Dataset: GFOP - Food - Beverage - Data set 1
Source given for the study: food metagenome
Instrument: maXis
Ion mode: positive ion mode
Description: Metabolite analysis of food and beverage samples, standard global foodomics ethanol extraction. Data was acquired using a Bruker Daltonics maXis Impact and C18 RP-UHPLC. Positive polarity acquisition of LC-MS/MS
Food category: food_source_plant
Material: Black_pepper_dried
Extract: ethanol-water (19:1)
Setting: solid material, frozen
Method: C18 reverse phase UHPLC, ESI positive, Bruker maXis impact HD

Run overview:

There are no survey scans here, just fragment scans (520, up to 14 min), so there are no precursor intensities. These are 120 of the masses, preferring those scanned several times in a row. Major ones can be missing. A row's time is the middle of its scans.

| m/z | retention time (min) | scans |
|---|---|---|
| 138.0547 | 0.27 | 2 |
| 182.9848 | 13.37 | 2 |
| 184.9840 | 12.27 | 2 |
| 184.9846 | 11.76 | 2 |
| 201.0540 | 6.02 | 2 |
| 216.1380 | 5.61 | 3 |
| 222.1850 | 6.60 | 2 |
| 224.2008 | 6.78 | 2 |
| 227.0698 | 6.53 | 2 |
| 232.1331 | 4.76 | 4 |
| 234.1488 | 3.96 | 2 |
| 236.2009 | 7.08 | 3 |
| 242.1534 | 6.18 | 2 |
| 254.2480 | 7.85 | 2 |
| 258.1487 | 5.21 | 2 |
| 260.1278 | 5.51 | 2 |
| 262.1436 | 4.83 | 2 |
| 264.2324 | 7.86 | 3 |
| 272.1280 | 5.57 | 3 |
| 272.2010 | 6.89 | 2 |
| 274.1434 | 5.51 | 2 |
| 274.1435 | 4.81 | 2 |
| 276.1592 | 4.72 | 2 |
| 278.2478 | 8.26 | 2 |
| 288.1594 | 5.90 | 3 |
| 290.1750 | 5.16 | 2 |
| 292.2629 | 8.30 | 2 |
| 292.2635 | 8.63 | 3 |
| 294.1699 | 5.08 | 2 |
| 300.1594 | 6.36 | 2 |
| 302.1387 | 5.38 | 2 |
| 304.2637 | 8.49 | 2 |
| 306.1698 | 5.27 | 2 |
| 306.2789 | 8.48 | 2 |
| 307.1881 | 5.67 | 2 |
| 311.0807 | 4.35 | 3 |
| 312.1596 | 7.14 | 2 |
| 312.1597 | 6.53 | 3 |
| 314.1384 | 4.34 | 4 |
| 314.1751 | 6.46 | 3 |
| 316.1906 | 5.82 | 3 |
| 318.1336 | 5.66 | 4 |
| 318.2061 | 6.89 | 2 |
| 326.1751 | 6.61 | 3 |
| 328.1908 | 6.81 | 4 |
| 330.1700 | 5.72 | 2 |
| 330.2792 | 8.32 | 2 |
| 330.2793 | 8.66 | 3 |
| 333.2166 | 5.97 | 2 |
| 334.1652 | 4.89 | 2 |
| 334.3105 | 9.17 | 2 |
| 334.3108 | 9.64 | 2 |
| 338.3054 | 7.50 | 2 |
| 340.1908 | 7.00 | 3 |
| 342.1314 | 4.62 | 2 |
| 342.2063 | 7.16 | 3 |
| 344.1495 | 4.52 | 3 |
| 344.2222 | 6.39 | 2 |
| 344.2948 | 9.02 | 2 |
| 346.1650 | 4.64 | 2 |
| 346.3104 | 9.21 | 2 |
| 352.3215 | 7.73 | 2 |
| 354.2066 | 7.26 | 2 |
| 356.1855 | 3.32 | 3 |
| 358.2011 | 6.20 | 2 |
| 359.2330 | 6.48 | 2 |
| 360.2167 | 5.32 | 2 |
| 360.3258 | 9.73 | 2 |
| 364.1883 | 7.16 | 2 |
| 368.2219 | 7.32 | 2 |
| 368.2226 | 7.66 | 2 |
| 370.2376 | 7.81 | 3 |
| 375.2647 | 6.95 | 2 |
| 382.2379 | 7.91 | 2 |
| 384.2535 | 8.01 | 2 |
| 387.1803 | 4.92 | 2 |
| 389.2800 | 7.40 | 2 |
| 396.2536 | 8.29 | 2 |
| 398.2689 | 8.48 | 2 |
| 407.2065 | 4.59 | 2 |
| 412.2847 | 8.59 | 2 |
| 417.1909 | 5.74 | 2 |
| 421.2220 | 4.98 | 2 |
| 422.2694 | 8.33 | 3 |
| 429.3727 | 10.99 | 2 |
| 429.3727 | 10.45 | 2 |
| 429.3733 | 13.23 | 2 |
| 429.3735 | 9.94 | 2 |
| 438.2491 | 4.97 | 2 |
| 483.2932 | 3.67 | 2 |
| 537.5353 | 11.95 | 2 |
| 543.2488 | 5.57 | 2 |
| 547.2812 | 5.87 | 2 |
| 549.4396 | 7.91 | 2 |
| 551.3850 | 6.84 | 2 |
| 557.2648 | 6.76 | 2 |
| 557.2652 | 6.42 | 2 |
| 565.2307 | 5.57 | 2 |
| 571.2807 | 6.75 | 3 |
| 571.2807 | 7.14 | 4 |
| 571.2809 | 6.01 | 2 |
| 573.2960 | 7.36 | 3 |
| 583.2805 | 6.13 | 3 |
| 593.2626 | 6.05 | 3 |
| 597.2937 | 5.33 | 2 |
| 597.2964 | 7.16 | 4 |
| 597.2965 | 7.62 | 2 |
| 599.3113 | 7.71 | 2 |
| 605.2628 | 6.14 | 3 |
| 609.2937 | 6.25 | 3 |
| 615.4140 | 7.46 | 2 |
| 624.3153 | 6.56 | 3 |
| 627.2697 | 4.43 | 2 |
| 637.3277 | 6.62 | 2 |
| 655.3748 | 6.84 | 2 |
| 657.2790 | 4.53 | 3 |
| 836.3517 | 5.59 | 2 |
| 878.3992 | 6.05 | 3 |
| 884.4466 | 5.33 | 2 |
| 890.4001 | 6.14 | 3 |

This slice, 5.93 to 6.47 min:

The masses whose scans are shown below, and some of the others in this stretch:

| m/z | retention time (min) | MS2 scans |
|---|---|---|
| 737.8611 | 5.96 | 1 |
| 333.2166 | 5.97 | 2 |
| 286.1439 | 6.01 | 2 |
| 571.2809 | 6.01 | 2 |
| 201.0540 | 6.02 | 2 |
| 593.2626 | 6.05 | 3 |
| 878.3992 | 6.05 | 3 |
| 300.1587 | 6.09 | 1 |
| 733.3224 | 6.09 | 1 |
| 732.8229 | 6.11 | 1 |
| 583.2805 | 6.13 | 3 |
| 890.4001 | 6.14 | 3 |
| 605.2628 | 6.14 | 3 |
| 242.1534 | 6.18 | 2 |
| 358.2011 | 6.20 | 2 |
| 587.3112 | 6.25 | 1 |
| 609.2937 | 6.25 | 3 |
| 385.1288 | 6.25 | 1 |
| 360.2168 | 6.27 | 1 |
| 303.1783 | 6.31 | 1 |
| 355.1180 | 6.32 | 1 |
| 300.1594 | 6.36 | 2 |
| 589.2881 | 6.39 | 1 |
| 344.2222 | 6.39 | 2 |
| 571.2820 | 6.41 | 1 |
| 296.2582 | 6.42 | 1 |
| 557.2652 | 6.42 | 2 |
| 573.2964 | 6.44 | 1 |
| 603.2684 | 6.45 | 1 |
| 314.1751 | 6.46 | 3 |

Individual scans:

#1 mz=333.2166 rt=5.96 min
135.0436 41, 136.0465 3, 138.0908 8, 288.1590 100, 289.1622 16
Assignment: Ion formula probably C19H29N2O3+.
Peak assignments:
- 138.0908 = C8H12NO+
- 288.1590 = C17H22NO3+

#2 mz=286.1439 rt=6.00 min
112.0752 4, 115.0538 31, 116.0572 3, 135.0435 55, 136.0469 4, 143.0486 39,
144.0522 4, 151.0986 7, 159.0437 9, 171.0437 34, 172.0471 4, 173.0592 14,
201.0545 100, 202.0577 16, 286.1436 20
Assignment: [M+H]+, C17H19NO3, O=C(C=CC=Cc1ccc2c(c1)OCO2)N1CCCCC1, Piperine [level 2].
Peak assignments:
- 112.0752 = C6H10NO+ (*C(=O)N1CCCCC1)
- 115.0538 = C9H7+
- 143.0486 = C10H7O+
- 159.0437 = C10H7O2+
- 171.0437 = C11H7O2+
- 173.0592 = C11H9O2+ (*C=CC=Cc1ccc2c(c1)OCO2)
- 201.0545 = C12H9O3+ (*C(=O)C=CC=Cc1ccc2c(c1)OCO2)
- 286.1436 = C17H20NO3+ precursor

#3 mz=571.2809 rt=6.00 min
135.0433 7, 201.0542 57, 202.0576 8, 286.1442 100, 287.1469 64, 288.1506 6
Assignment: Composition C34H39N2O6+; not identified further. Likely class: Benzodioxoles.
Peak assignments:
- 201.0542 = C12H9O3+
- 286.1442 = C17H20NO3+

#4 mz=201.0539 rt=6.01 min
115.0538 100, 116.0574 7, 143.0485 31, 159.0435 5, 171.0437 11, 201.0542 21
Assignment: Composition C12H9O3+; not identified further. Likely class: Benzodioxoles.
Peak assignments:
- 115.0538 = C9H7+
- 143.0485 = C10H7O+
- 159.0435 = C10H7O2+
- 171.0437 = C11H7O2+
- 201.0542 = C12H9O3+ precursor

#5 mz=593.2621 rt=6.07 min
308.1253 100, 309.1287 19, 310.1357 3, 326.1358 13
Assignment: Composition C34H38N2NaO6+; not identified further.
Peak assignments:
- 308.1253 = C17H19NNaO3+
- 326.1358 = C17H21NNaO4+

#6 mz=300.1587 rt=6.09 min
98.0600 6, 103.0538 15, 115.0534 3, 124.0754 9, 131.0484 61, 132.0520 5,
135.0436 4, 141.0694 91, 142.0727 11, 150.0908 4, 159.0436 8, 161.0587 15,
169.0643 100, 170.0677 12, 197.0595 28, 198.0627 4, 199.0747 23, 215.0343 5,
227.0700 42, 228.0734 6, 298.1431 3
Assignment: Composition C18H22NO3+; not identified further. Likely class: Benzodioxoles.
Peak assignments:
- 98.0600 = C5H8NO+
- 103.0538 = C8H7+
- 124.0754 = C7H10NO+
- 131.0484 = C9H7O+
- 141.0694 = C11H9+
- 150.0908 = C9H12NO+
- 159.0436 = C10H7O2+
- 161.0587 = C10H9O2+
- 169.0643 = C12H9O+
- 197.0595 = C13H9O2+
- 199.0747 = C13H11O2+
- 227.0700 = C14H11O3+

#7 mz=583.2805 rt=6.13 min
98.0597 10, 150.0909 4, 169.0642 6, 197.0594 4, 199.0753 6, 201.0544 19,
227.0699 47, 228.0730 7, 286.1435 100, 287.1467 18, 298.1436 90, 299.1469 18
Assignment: Composition C35H39N2O6+; not identified further.
Peak assignments:
- 98.0597 = C5H8NO+
- 150.0909 = C9H12NO+
- 169.0642 = C12H9O+
- 199.0753 = C13H11O2+
- 201.0544 = C12H9O3+
- 227.0699 = C14H11O3+
- 286.1435 = C17H20NO3+
- 298.1436 = C18H20NO3+

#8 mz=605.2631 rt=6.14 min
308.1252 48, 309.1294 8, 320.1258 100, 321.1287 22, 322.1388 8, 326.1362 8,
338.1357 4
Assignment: Ion C35H38N2NaO6+, likely [M+Na]+ of C35H38N2O6; structure open. This ion alone may not settle the call.
Peak assignments:
- 308.1252 = C17H19NNaO3+
- 320.1258 = C18H19NNaO3+
- 326.1362 = C17H21NNaO4+

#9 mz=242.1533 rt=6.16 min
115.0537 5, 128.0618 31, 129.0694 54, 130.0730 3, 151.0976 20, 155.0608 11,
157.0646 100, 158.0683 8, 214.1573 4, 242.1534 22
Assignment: Composition C16H20NO+; not identified further. Likely class: Piperidines.
Peak assignments:
- 115.0537 = C9H7+
- 128.0618 = C10H8+•
- 129.0694 = C10H9+
- 157.0646 = C11H9O+
- 242.1534 = C16H20NO+ precursor

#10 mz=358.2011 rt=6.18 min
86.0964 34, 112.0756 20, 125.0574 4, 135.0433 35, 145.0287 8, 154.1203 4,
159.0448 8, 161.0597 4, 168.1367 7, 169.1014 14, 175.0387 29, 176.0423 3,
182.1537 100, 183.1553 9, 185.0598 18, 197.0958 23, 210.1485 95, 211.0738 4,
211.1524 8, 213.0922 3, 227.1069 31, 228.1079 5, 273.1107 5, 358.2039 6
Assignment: Composition C21H28NO4+; not identified further. Likely class: Benzodioxoles.
Peak assignments:
- 86.0964 = C5H12N+
- 112.0756 = C6H10NO+
- 145.0287 = C9H5O2+
- 169.1014 = C13H13+
- 175.0387 = C10H7O3+
- 182.1537 = C11H20NO+
- 185.0598 = C12H9O2+
- 197.0958 = C14H13O+
- 210.1485 = C12H20NO2+
- 227.1069 = C15H15O2+
- 273.1107 = C16H17O4+
- 358.2039 = C21H28NO4+ precursor

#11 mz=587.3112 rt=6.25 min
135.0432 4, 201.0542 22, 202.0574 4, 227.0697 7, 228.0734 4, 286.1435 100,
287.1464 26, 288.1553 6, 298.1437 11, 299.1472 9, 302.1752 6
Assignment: Ion formula probably C35H43N2O6+.
Peak assignments:
- 201.0542 = C12H9O3+
- 227.0697 = C14H11O3+
- 286.1435 = C17H20NO3+
- 298.1437 = C18H20NO3+
- 299.1472 = C15H23O6+
- 302.1752 = C18H24NO3+

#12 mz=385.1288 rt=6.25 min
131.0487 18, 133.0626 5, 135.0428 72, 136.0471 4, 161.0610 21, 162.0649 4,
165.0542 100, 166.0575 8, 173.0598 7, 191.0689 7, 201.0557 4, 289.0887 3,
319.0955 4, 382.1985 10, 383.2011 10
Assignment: Unassigned.

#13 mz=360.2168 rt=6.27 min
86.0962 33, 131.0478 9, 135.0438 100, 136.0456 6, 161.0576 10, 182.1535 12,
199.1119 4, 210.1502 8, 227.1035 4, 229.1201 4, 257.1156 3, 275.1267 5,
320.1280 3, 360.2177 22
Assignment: Composition C21H30NO4+; not identified further.
Peak assignments:
- 86.0962 = C5H12N+
- 131.0478 = C9H7O+
- 182.1535 = C11H20NO+
- 275.1267 = C16H19O4+
- 360.2177 = C21H30NO4+ precursor

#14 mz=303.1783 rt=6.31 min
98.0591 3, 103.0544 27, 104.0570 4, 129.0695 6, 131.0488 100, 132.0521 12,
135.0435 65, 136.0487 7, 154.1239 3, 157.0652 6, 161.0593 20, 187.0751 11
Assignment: Small ions: 129.0695 C10H9+, 103.0544 C8H7+.

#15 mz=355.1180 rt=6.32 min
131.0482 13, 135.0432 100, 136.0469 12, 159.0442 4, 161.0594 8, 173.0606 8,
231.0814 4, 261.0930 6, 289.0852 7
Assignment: [M+H]+ of C20H18O6, probably Hinokinin, O=C1OCC(Cc2ccc3c(c2)OCO3)C1Cc1ccc2c(c1)OCO2. Likely class: Furanoid lignans.
Candidates for C20H18O6 [M+H]+, with the chance of each:
- Hinokinin, O=C1OCC(Cc2ccc3c(c2)OCO3)C1Cc1ccc2c(c1)OCO2 78%
- none of these 22%
Peak assignments:
- 131.0482 = C9H7O+
- 161.0594 = C10H9O2+
- 289.0852 = C19H13O3+

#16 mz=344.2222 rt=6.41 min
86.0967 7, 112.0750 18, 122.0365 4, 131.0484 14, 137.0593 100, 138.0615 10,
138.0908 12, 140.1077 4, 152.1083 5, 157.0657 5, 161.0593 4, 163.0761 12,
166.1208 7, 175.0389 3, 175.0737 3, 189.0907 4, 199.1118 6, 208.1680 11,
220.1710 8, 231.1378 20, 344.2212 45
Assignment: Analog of Pipernonaline (O=C(C=CCCCCC=Cc1ccc2c(c1)OCO2)N1CCCCC1); mass difference +2.0157, +H2. Ion C21H30NO3+, neutral C21H29NO3. Treat the relationship as a lead only.
Peak assignments:
- 86.0967 = C5H12N+
- 112.0750 = C6H10NO+
- 131.0484 = C9H7O+
- 137.0593 = C8H9O2+
- 138.0908 = C8H12NO+
- 161.0593 = C10H9O2+
- 189.0907 = C12H13O2+
- 199.1118 = C14H15O+
- 231.1378 = C15H19O2+
- 344.2212 = C21H30NO3+ precursor

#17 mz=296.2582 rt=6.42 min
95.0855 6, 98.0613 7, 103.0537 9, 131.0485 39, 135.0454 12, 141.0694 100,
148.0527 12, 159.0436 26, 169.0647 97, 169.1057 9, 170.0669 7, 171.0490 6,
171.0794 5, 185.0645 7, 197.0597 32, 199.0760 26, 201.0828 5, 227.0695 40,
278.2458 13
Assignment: Composition C18H34NO2+; not identified further.

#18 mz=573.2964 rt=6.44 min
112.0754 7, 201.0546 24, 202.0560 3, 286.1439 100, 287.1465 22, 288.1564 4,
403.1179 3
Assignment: Ion C34H41N2O6+, likely [M+H]+ of C34H40N2O6; structure open. Likely class: Benzodioxoles.
Candidates for C34H40N2O6 [M+H]+, with the chance of each:
- O=C(C=CC1C(CCc2ccc3c(c2)OCO3)C(C(=O)N2CCCCC2)C1c1ccc2c(c1)OCO2)N1CCCCC1 10%
- O=C(C=CC1C(c2ccc3c(c2)OCO3)C(CCC(=O)N2CCCCC2)C1c1ccc2c(c1)OCO2)N1CCCCC1 (in silico) 9%
- none of these 81%
Peak assignments:
- 112.0754 = C6H10NO+
- 201.0546 = C12H9O3+
- 286.1439 = C17H20NO3+

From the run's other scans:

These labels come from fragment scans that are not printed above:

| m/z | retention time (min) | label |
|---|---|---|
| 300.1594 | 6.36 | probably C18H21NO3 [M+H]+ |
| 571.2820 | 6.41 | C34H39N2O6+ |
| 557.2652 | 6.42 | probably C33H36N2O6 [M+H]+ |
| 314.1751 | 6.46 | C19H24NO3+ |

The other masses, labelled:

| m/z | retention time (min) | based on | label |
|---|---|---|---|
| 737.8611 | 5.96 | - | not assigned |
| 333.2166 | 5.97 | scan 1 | tentatively C19H29N2O3+ |
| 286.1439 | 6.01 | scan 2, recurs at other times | putatively Piperine, C17H19NO3 [M+H]+ (perhaps background, or a peak's tail) |
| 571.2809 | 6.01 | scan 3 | C34H39N2O6+ |
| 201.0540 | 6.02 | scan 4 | C12H9O3+ |
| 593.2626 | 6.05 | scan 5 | C34H38N2NaO6+ |
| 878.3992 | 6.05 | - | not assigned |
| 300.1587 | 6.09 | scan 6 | C18H22NO3+ |
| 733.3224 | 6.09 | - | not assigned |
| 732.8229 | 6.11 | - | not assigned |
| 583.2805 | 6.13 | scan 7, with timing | probably [M+H]+ of the molecule that gives 605.2628 (C35H38N2O6) |
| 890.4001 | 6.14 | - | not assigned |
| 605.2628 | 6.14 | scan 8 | probably C35H38N2O6 [M+Na]+ |
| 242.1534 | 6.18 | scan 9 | C16H20NO+ |
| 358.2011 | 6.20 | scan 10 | C21H28NO4+ |
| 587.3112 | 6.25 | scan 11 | tentatively C35H43N2O6+ |
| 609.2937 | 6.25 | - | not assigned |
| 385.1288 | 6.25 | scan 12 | not assigned |
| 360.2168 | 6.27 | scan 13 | C21H30NO4+ |
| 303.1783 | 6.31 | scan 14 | not assigned |
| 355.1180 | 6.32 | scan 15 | likely Hinokinin, C20H18O6 [M+H]+ |
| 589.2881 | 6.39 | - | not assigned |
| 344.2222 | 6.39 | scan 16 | C21H30NO3+ |
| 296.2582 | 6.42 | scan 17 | probably C18H34NO2+ |
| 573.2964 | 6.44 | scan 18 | probably C34H40N2O6 [M+H]+ |
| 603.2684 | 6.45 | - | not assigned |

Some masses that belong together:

- At 6.14 min, 2 masses probably come from one molecule, C35H38N2O6: 605.2628 [M+Na]+ and 583.2805 [M+H]+.